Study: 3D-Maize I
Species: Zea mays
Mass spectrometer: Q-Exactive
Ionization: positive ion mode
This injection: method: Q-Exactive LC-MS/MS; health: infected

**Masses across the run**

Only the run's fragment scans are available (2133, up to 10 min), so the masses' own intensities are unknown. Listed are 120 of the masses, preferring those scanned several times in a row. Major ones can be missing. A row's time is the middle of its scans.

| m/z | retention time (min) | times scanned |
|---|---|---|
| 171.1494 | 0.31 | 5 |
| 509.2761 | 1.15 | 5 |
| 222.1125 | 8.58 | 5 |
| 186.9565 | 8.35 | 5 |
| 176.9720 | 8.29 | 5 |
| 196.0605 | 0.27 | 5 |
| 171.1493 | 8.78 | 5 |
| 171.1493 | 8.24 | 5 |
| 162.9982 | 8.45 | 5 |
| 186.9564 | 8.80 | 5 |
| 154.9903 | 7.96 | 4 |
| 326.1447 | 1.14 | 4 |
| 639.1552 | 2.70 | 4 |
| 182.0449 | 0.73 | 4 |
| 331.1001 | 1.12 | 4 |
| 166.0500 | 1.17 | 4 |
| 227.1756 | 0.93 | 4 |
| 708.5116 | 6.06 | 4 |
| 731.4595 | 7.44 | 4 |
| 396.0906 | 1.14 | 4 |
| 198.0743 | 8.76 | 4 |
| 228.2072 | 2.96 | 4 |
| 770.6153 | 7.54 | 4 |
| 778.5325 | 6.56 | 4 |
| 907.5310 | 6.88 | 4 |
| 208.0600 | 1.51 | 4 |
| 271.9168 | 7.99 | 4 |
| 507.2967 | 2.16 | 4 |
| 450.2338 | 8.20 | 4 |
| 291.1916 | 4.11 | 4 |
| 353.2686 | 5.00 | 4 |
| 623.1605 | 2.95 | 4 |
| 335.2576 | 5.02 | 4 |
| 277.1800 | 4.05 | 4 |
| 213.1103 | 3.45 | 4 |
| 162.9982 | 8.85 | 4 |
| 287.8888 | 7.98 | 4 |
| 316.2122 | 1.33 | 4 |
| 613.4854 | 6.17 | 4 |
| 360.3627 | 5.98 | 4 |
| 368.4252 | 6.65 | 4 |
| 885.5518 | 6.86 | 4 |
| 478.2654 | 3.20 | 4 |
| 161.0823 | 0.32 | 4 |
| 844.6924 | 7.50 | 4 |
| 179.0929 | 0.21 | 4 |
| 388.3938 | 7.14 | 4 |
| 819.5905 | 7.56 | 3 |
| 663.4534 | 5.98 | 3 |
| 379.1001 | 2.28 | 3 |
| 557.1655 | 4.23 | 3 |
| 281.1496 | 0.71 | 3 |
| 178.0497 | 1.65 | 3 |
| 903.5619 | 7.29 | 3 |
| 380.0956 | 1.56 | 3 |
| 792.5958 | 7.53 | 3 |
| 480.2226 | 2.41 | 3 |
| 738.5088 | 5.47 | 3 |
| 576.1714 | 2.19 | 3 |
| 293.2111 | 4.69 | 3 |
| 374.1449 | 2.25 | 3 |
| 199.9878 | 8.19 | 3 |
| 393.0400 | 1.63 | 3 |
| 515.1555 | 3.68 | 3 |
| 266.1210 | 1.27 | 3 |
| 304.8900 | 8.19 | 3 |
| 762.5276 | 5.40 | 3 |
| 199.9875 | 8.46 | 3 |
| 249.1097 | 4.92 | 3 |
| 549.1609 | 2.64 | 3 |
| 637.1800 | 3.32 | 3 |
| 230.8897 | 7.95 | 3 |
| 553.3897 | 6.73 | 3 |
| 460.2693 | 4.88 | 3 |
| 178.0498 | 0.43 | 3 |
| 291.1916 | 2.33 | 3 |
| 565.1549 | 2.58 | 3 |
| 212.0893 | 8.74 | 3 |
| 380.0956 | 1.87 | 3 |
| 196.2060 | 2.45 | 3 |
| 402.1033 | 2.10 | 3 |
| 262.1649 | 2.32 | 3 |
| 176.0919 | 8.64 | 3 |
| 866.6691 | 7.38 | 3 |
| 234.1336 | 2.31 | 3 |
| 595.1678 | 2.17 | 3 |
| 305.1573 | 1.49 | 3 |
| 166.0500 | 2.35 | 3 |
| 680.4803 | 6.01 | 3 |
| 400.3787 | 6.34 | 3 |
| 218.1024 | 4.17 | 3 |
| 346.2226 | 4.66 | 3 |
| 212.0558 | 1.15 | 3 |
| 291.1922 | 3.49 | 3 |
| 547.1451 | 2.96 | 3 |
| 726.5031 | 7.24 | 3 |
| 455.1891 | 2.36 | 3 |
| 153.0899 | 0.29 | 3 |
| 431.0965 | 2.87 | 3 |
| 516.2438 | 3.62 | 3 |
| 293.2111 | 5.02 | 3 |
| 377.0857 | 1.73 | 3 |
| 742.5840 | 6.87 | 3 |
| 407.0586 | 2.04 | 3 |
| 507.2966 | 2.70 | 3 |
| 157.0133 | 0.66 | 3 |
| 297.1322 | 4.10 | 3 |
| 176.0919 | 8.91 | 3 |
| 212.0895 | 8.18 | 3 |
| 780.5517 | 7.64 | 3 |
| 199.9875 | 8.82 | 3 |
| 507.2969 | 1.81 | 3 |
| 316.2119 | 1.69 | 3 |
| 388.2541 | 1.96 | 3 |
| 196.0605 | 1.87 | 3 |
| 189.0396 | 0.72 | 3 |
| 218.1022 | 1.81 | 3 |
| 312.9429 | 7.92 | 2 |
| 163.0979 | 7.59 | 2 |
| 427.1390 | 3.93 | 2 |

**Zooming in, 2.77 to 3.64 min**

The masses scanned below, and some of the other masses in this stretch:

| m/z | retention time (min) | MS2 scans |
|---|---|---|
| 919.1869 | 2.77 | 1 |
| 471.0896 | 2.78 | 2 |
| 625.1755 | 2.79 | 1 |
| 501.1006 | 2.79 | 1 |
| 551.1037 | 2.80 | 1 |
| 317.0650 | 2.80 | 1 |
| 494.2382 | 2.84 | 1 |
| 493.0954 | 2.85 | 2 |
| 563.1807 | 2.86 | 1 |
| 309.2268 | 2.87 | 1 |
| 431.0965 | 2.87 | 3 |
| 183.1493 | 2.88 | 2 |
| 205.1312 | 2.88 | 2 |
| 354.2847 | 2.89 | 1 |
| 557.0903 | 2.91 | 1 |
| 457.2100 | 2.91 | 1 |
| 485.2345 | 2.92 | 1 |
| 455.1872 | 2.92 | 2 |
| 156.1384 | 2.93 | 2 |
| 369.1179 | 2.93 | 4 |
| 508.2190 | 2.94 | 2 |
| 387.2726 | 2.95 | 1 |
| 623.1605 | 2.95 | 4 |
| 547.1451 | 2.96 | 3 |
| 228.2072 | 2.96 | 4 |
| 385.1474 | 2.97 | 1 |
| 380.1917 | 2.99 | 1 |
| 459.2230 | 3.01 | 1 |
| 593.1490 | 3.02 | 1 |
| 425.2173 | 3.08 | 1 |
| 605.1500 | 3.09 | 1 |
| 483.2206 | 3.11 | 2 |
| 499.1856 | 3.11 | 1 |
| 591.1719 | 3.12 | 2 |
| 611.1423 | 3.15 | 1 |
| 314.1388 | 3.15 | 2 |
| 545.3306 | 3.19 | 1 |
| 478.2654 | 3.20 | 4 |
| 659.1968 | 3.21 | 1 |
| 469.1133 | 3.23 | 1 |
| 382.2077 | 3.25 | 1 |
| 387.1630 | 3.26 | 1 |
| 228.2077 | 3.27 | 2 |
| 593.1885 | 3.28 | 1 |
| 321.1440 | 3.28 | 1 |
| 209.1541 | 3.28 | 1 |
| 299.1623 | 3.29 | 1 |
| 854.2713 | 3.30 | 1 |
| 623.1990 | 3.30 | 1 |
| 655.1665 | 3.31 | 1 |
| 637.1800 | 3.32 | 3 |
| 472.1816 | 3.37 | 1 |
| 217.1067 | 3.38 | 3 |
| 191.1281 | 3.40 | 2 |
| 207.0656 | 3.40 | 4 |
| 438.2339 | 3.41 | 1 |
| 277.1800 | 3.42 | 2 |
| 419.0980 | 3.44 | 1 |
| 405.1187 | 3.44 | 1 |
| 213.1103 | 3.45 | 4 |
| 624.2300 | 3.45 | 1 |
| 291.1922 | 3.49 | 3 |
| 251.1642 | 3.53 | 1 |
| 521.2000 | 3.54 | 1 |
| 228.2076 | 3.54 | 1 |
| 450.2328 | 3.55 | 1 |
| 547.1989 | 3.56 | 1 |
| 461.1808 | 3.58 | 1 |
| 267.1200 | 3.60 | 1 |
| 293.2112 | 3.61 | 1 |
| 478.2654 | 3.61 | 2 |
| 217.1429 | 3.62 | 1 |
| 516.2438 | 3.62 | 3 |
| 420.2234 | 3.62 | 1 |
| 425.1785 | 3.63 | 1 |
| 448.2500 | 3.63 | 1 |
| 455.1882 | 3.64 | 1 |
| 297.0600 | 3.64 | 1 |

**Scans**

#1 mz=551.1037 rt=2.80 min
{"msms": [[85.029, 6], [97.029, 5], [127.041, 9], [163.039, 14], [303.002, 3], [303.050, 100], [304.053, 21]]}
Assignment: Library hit: Quercetin 3-O-malonylglucoside; C24H22O15; [M+H]+; O=C(O)CC(=O)OCC1OC(Oc2c(-c3ccc(O)c(O)c3)oc3cc(O)cc(O)c3c2=O)C(O)C(O)C1O. No standard was run, so an isomer is possible.
Assigned peaks:
303.050: C15H11O7+
85.029: C4H5O2+

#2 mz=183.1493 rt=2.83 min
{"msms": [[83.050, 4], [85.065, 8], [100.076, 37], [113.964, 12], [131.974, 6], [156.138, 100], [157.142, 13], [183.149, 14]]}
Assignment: C10H19N2O+; most likely C10H18N2O as [M+H]+. No structure assigned.
Assigned peaks:
183.149: precursor
156.138: C9H18NO+
100.076: C5H10NO+
85.065: C5H9O+

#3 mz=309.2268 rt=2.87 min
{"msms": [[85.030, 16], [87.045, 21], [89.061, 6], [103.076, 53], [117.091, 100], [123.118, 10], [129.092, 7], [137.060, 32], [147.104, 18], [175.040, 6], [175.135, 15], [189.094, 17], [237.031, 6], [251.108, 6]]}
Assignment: C15H33O6+; most likely C15H32O6 as [M+H]+. No structure assigned.
Assigned peaks:
137.060: C8H9O2+
129.092: C7H13O2+
123.118: C9H15+
117.091: C6H13O2+
103.076: C5H11O2+
89.061: C4H9O2+
87.045: C4H7O2+

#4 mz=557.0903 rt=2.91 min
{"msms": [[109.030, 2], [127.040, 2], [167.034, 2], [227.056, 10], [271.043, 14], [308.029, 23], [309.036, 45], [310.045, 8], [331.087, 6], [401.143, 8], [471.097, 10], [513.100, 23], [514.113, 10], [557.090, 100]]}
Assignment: C24H22NaO14+; most likely C24H22O14 as [M+Na]+. No structure assigned. Likely class: Flavonoids.
Ranked candidates for C24H22O14 [M+Na]+:
UNII-Y21Y84KXUM, O=C(O)CC(=O)OCC1OC(Oc2c(-c3ccc(O)cc3)oc3cc(O)cc(O)c3c2=O)C(O)C(O)C1O 0.49
O=C(O)CC(=O)OC1C(O)C(CO)OC(Oc2c(-c3ccc(O)cc3)oc3cc(O)cc(O)c3c2=O)C1O 0.13
O=C(O)CC(=O)OC1C(CO)OC(Oc2c(-c3ccc(O)cc3)oc3cc(O)cc(O)c3c2=O)C(O)C1O 0.11
not listed 0.27
Assigned peaks:
557.090: precursor
513.100: C23H22NaO12+
310.045: C15H11NaO6+•
309.036: C15H10NaO6+
308.029: C15H9NaO6+•
271.043: C9H12NaO8+
227.056: C10H11O6+
167.034: C8H7O4+

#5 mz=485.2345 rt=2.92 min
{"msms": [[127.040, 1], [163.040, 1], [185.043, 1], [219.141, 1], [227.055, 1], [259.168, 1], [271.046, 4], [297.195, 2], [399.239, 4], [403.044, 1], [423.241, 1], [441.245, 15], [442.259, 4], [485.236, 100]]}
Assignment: C22H38NaO10+; most likely C22H38O10 as [M+Na]+. No structure assigned. This ion alone may not settle the call.
Assigned peaks:
485.236: precursor
441.245: C21H38NaO8+
399.239: C21H35O7+
259.168: C15H24NaO2+
227.055: C10H11O6+
185.043: C6H10NaO5+
127.040: C6H7O3+

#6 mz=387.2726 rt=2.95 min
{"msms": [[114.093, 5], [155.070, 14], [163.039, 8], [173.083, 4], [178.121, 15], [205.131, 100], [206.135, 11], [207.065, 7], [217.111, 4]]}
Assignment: Appears at about the same time as scan 2, and together they fit one molecule, C10H18N2O, as [M+H]+ there and [2M+Na]+ here. The ion is then C20H36N4NaO2+.
Assigned peaks:
205.131: C10H18N2NaO+
178.121: C9H17NNaO+
173.083: C9H9N4+

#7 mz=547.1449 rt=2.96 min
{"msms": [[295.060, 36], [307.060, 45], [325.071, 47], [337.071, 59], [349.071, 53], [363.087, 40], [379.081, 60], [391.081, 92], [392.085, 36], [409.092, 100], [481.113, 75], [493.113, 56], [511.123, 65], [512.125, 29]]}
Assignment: The ion is C26H27O13+.
Assigned peaks:
511.123: C26H23O11+
493.113: C26H21O10+
481.113: C25H21O10+
409.092: C22H17O8+
379.081: C21H15O7+
363.087: C21H15O6+
349.071: C20H13O6+
337.071: C19H13O6+
325.071: C18H13O6+
307.060: C18H11O5+
295.060: C17H11O5+

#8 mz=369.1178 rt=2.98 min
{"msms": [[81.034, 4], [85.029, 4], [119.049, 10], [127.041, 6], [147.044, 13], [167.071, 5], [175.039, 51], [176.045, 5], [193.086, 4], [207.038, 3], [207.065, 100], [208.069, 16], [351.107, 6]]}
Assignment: The ion is C17H21O9+. Likely class: Cinnamic acids and derivatives.
Assigned peaks:
351.107: C17H19O8+
207.065: C11H11O4+
193.086: C11H13O3+
175.039: C10H7O3+
167.071: C9H11O3+
147.044: C9H7O2+
119.049: C8H7O+
81.034: C5H5O+

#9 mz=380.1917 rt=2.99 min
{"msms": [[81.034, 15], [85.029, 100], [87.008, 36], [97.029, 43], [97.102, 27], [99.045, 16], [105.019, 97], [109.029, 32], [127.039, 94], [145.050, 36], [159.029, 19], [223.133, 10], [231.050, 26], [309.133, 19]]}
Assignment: C16H30NO9+; most likely C16H26O9 as [M+NH4]+. No structure assigned.
Assigned peaks:
309.133: C16H21O6+
223.133: C13H19O3+
159.029: C6H7O5+
145.050: C6H9O4+
127.039: C6H7O3+
109.029: C6H5O2+
105.019: C3H5O4+
99.045: C5H7O2+
97.102: C7H13+
97.029: C5H5O2+
87.008: C3H3O3+
85.029: C4H5O2+
81.034: C5H5O+

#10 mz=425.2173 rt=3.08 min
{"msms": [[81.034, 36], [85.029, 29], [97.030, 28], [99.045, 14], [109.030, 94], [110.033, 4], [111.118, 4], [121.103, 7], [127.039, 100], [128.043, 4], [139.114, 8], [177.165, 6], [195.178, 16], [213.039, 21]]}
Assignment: The ion is C22H33O8+. This ion alone may not settle the call.
Assigned peaks:
213.039: C9H9O6+
177.165: C13H21+
127.039: C6H7O3+
111.118: C8H15+
99.045: C5H7O2+
85.029: C4H5O2+
81.034: C5H5O+

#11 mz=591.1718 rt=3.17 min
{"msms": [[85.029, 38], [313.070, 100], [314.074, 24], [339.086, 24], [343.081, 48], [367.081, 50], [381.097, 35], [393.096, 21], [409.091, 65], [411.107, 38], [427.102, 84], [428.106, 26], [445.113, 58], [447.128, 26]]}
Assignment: C28H31O14+; most likely C28H30O14 as [M+H]+. No structure assigned. Likely class: Flavonoids.
Ranked candidates for C28H30O14 [M+H]+:
COc1cc(-c2cc(=O)c3c(O)c(C4OC(C)C(O)C(=O)C4OC4OC(C)C(O)C(O)C4O)c(O)cc3o2)ccc1O (in silico) 0.13
not listed 0.87
Assigned peaks:
447.128: C22H23O10+
445.113: C22H21O10+
427.102: C22H19O9+
411.107: C22H19O8+
409.091: C22H17O8+
393.096: C22H17O7+
381.097: C21H17O7+
367.081: C20H15O7+
343.081: C18H15O7+
339.086: C19H15O6+
313.070: C17H13O6+
85.029: C4H5O2+

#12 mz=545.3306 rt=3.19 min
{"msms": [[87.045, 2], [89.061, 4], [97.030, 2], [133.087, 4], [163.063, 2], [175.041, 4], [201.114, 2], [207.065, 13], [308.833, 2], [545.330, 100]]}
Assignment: Small ions: 89.061 C4H9O2+, 87.045 C4H7O2+. No formula scored well. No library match.

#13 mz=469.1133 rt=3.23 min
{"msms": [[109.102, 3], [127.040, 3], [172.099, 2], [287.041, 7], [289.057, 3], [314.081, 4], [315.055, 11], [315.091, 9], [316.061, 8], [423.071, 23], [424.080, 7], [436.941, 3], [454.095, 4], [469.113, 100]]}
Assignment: Neutral losses: C2H6O to 423.071. Small ions: 109.102 C8H13+. No formula scored well. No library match.

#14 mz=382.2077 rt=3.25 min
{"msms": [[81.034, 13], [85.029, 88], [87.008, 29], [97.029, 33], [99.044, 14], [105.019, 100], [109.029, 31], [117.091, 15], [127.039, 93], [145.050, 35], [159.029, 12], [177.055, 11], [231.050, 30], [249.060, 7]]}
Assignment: C16H32NO9+; most likely C16H28O9 as [M+NH4]+. No structure assigned. Likely class: Fatty Acyls.
Assigned peaks:
177.055: C10H9O3+
159.029: C6H7O5+
145.050: C6H9O4+
127.039: C6H7O3+
117.091: C6H13O2+
109.029: C6H5O2+
105.019: C3H5O4+
99.044: C5H7O2+
97.029: C5H5O2+
87.008: C3H3O3+
85.029: C4H5O2+
81.034: C5H5O+

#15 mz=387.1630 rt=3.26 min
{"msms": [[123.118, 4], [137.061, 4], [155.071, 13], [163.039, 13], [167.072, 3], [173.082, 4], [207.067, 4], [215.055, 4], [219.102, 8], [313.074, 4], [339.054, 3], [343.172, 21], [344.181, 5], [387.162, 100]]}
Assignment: Elutes with scan 14, and together they fit one molecule, C16H28O9, as [M+NH4]+ there and [M+Na]+ here. So this ion is probably C16H28NaO9+.
Assigned peaks:
387.162: precursor
343.172: C15H28NaO7+
219.102: C13H15O3+
215.055: C9H11O6+
163.039: C9H7O3+
155.071: C8H11O3+
137.061: C8H9O2+
123.118: C9H15+

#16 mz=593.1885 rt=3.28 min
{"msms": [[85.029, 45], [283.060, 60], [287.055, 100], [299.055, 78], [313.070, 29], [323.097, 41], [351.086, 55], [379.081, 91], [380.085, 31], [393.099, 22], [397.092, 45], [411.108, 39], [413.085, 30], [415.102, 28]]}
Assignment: C28H33O14+; most likely C28H32O14 as [M+H]+. No structure assigned.
Assigned peaks:
415.102: C21H19O9+
411.108: C22H19O8+
397.092: C21H17O8+
351.086: C20H15O6+
323.097: C12H19O10+
313.070: C17H13O6+
299.055: C16H11O6+
287.055: C15H11O6+
283.060: C16H11O5+
85.029: C4H5O2+

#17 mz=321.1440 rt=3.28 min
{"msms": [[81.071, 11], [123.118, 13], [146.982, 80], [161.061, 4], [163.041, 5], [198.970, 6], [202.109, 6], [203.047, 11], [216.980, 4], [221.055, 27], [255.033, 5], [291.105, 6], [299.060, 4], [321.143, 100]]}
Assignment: Likely Bis(2-butoxyethyl) hydrogen phosphate, CCCCOCCOP(=O)(O)OCCOCCCC (C12H27O6P, [M+Na]+). A better scan would help confirm this.
Ranked candidates for C12H27O6P [M+Na]+:
Bis(2-butoxyethyl) hydrogen phosphate, CCCCOCCOP(=O)(O)OCCOCCCC 0.71
not listed 0.29
Assigned peaks:
321.143: precursor
221.055: C6H15NaO5P+
146.982: C2H5NaO4P+
123.118: C9H15+

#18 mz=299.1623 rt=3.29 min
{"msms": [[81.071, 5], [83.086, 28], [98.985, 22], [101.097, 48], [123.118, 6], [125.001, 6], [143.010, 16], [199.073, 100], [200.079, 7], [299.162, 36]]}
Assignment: Comes out with scan 17, and the two masses fit one molecule, C12H27O6P, as [M+Na]+ there and [M+H]+ here. Level 3: C12H27O6P | [M+H]+ | Bis(2-butoxyethyl) hydrogen phosphate or isomer | CCCCOCCOP(=O)(O)OCCOCCCC.
Assigned peaks:
299.162: precursor
199.073: C6H16O5P+
143.010: C2H8O5P+
101.097: C6H13O+
98.985: H4O4P+
83.086: C6H11+

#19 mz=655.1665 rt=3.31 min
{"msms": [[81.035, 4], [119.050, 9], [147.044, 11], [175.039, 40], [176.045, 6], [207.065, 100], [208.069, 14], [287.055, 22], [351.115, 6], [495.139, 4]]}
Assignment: C32H31O15+; most likely C32H30O15 as [M+H]+. No structure assigned. Likely class: Flavonoids.
Ranked candidates for C32H30O15 [M+H]+:
COc1cc(C=CC(=O)OCC2OC(Oc3cc(O)c4c(=O)cc(-c5ccc(O)c(O)c5)oc4c3)C(O)C(O)C2O)cc(OC)c1O (in silico) 0.14
COc1cc(C=CC(=O)OC2C(CO)OC(Oc3cc4c(O)cc(=O)cc-4oc3-c3ccc(O)c(O)c3)C(O)C2O)cc(OC)c1O 0.05
COc1cc(C=CC(=O)OCC2OC(Oc3cc4c(=O)cc(O)cc-4oc3-c3ccc(O)c(O)c3)C(O)C(O)C2O)cc(OC)c1O (in silico) 0.05
COc1cc(C=CC(=O)OCC2OC(Oc3cc4oc(-c5ccc(O)cc5)cc(=O)c4c(O)c3O)C(O)C(O)C2O)cc(OC)c1O (in silico) 0.03
not listed 0.73
Assigned peaks:
287.055: C15H11O6+
207.065: C11H11O4+
175.039: C10H7O3+
147.044: C9H7O2+
119.050: C8H7O+

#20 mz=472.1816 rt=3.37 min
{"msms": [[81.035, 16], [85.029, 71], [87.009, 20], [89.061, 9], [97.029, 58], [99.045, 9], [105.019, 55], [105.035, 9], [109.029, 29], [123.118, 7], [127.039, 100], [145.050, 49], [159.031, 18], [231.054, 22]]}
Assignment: The ion is C21H30NO11+.
Assigned peaks:
231.054: C12H9NO4+•
159.031: C9H5NO2+•
145.050: C6H9O4+
127.039: C6H7O3+
109.029: C6H5O2+
105.019: C3H5O4+
99.045: C5H7O2+
97.029: C5H5O2+
89.061: C4H9O2+
85.029: C4H5O2+

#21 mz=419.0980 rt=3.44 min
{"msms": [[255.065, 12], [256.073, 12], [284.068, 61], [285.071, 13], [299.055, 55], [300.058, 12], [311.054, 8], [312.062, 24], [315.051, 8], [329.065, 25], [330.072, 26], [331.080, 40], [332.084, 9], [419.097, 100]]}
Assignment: The ion is C20H19O10+.
Assigned peaks:
419.097: precursor
329.065: C17H13O7+
315.051: C16H11O7+
312.062: C17H12O6+•
299.055: C16H11O6+
284.068: C16H12O5+•
256.073: C15H12O4+•
255.065: C15H11O4+

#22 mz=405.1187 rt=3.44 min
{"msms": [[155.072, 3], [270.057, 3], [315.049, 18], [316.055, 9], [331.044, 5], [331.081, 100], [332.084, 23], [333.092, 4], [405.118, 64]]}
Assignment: Tentative composition C20H21O9+.
Assigned peaks:
405.118: precursor
331.081: C17H15O7+
331.044: C16H11O8+
315.049: C16H11O7+

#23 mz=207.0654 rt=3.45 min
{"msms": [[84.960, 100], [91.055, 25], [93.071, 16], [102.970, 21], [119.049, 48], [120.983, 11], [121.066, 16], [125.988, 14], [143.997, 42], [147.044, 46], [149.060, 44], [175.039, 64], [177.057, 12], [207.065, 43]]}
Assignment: The ion is C11H11O4+. A better scan would help confirm this.

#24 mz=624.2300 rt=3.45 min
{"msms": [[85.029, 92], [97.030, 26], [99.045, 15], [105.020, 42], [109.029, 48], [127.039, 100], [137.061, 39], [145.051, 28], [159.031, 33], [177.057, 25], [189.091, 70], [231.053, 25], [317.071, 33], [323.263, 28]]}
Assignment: Small ions: 127.039 C6H7O3+, 109.029 C6H5O2+, 99.045 C5H7O2+, 85.029 C4H5O2+. No formula scored well. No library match.

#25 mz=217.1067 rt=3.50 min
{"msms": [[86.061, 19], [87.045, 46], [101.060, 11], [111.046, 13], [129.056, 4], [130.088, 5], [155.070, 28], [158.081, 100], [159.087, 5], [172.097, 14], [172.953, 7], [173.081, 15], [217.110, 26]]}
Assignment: Tentative composition C9H14N4NaO+. This spectrum alone may not be enough to confirm it.
Ranked candidates for C9H14N4O [M+Na]+:
Azimexon, CC(C)(N1CC1C#N)N1CC1C(N)=O 0.42
not listed 0.58
Assigned peaks:
173.081: C7H10N4Na+
158.081: C8H11N2Na+•
86.061: C4H8NO+

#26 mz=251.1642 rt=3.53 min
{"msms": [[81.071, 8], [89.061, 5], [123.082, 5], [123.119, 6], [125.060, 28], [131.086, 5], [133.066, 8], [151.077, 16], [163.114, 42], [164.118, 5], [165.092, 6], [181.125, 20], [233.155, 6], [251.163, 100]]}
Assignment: Small ions: 131.086 C10H11+, 125.060 C7H9O2+, 123.082 C8H11O+. No formula scored well. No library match.

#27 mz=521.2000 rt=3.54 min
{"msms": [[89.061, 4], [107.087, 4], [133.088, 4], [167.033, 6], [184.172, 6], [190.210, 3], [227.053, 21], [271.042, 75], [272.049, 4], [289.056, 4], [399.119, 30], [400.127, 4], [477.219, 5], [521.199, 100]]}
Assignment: Tentative composition C24H34NaO11+.
Assigned peaks:
521.199: precursor
289.056: C11H13O9+
271.042: C9H12NaO8+
227.053: C8H12NaO6+
167.033: C6H8NaO4+
107.087: C8H11+
89.061: C4H9O2+

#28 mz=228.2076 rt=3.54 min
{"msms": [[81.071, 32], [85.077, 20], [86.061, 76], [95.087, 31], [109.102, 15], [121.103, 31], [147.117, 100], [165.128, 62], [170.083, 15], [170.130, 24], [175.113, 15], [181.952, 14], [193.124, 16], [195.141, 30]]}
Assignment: Tentative composition C12H26N3O+. This spectrum alone may not be enough to confirm it.

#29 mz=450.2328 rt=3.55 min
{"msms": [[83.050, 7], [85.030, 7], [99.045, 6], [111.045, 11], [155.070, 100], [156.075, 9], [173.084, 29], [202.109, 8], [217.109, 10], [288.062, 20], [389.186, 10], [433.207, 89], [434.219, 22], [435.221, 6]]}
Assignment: Tentative composition C20H36NO10+. Likely class: Carboxylic acids and derivatives.
Assigned peaks:
433.207: C20H33O10+
202.109: C9H16NO4+
173.084: C11H11NO+•
155.070: C8H11O3+
99.045: C5H7O2+
83.050: C5H7O+

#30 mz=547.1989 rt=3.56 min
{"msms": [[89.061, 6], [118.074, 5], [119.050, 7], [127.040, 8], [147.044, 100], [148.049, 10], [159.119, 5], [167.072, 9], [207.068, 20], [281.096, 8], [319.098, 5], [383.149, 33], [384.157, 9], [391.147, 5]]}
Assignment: Tentative composition C31H31O9+.
Assigned peaks:
383.149: C22H23O6+
319.098: C20H15O4+
281.096: C21H13O+
147.044: C9H7O2+
127.040: C6H7O3+
119.050: C8H7O+

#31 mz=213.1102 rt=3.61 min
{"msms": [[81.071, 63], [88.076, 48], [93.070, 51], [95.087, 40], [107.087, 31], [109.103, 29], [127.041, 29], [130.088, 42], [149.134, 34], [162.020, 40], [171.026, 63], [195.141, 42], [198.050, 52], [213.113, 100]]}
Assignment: Small ions: 88.076 C4H10NO+. No formula scored well. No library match.

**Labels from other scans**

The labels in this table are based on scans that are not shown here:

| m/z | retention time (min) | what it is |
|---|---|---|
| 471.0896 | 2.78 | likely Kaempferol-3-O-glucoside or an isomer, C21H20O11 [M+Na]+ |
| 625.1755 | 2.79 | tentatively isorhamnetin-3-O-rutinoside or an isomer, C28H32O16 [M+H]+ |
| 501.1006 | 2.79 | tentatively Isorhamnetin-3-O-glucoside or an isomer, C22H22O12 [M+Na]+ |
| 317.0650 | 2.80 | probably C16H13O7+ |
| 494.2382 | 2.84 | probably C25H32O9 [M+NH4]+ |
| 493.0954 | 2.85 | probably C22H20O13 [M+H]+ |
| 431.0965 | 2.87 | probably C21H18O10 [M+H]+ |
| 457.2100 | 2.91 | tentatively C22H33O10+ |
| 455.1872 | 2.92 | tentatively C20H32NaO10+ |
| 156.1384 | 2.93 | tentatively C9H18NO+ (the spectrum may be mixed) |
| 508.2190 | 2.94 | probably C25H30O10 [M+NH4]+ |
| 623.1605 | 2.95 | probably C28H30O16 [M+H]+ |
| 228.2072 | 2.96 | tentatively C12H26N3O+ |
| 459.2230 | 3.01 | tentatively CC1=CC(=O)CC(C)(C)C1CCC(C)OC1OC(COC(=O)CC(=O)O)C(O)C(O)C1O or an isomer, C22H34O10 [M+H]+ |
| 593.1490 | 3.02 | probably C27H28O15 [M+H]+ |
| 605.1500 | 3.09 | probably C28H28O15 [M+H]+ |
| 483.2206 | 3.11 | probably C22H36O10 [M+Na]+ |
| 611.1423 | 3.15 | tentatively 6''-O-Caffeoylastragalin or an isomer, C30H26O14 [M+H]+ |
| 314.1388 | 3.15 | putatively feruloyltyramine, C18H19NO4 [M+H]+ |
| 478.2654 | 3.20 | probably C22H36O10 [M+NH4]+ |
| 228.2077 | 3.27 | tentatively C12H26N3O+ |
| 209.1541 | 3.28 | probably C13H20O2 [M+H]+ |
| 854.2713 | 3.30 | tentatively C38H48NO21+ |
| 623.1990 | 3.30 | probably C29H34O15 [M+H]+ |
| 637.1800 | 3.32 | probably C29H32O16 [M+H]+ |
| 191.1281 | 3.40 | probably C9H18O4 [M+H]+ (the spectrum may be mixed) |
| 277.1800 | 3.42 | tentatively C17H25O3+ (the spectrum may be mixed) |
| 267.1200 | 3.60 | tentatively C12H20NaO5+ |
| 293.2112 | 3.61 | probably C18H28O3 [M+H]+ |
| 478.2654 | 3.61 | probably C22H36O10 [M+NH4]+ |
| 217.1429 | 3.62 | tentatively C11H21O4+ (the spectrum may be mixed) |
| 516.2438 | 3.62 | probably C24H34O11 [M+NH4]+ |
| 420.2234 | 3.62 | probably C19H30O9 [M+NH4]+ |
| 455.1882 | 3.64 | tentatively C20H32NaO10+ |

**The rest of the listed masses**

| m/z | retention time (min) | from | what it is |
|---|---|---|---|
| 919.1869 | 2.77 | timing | probably [2M+Na]+ of the molecule that gives 471.0896 (likely Kaempferol-3-O-glucoside or an isomer) |
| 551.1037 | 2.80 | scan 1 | putatively Quercetin 3-O-malonylglucoside or an isomer, C24H22O15 [M+H]+ |
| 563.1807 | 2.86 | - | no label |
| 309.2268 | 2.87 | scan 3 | probably C15H32O6 [M+H]+ |
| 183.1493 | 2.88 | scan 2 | probably C10H18N2O [M+H]+ |
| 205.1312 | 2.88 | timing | probably [M+Na]+ of the molecule that gives 183.1493 (C10H18N2O) |
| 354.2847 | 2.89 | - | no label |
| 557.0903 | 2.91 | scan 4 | probably C24H22O14 [M+Na]+ |
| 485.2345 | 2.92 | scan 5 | probably C22H38O10 [M+Na]+ |
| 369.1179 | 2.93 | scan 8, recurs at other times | C17H21O9+ (perhaps background, or a peak's tail) |
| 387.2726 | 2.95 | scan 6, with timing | probably [2M+Na]+ of the molecule that gives 183.1493 (C10H18N2O) |
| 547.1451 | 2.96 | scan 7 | C26H27O13+ |
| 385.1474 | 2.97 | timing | probably [M+Na]+ of the molecule that gives 380.1917 (C16H26O9) |
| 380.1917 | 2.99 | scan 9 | probably C16H26O9 [M+NH4]+ |
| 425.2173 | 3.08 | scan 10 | probably C22H33O8+ |
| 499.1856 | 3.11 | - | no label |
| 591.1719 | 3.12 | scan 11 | probably C28H30O14 [M+H]+ |
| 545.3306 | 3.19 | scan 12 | no label |
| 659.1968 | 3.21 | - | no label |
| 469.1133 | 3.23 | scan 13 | no label |
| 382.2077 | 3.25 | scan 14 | probably C16H28O9 [M+NH4]+ |
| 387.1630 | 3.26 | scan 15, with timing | probably [M+Na]+ of the molecule that gives 382.2077 (C16H28O9) |
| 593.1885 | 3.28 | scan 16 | probably C28H32O14 [M+H]+ |
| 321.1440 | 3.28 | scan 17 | likely Bis(2-butoxyethyl) hydrogen phosphate, C12H27O6P [M+Na]+, usually a lab contaminant |
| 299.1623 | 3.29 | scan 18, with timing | probably [M+H]+ of the molecule that gives 321.1440 (likely Bis(2-butoxyethyl) hydrogen phosphate), usually a lab contaminant |
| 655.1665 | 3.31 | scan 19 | probably C32H30O15 [M+H]+ |
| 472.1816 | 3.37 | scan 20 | C21H30NO11+ |
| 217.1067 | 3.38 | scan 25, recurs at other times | tentatively C9H14N4NaO+ (perhaps background, or a peak's tail) |
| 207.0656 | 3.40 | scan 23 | probably C11H11O4+ |
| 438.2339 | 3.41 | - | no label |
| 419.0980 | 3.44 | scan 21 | C20H19O10+ |
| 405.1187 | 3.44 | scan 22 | tentatively C20H21O9+ |
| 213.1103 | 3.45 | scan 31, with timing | probably [M+Na]+ of the molecule that gives 191.1281 (C9H18O4) |
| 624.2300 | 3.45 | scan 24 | no label |
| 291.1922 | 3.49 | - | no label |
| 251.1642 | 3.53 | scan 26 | no label |
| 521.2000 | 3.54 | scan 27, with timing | probably [M+Na]+ of the molecule that gives 516.2438 (C24H34O11) |
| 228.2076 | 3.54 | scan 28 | tentatively C12H26N3O+ |
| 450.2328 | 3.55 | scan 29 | tentatively C20H36NO10+ |
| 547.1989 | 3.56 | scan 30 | tentatively C31H31O9+ |
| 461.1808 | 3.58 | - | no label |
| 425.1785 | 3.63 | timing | probably [M+Na]+ of the molecule that gives 420.2234 (C19H30O9) |
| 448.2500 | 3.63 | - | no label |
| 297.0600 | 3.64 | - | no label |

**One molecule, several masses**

- At 2.78 min, 2 masses probably come from one molecule, likely Kaempferol-3-O-glucoside or an isomer (C21H20O11): 471.0896 [M+Na]+ and 919.1869 [2M+Na]+.
- At 2.88 min, 3 masses probably come from one molecule, C10H18N2O: 183.1493 [M+H]+, 205.1312 [M+Na]+ and 387.2726 [2M+Na]+.
- At 2.99 min, 2 masses probably come from one molecule, C16H26O9: 380.1917 [M+NH4]+ and 385.1474 [M+Na]+.
- At 3.25 min, 2 masses probably come from one molecule, C16H28O9: 382.2077 [M+NH4]+ and 387.1630 [M+Na]+.
- At 3.28 min, 2 masses probably come from one molecule, likely Bis(2-butoxyethyl) hydrogen phosphate (C12H27O6P), usually a lab contaminant: 321.1440 [M+Na]+ and 299.1623 [M+H]+.
- At 3.40 min, 2 masses probably come from one molecule, C9H18O4: 191.1281 [M+H]+ and 213.1103 [M+Na]+.
- At 3.62 min, 2 masses probably come from one molecule, C24H34O11: 516.2438 [M+NH4]+ and 521.2000 [M+Na]+.
- At 3.62 min, 2 masses probably come from one molecule, C19H30O9: 420.2234 [M+NH4]+ and 425.1785 [M+Na]+.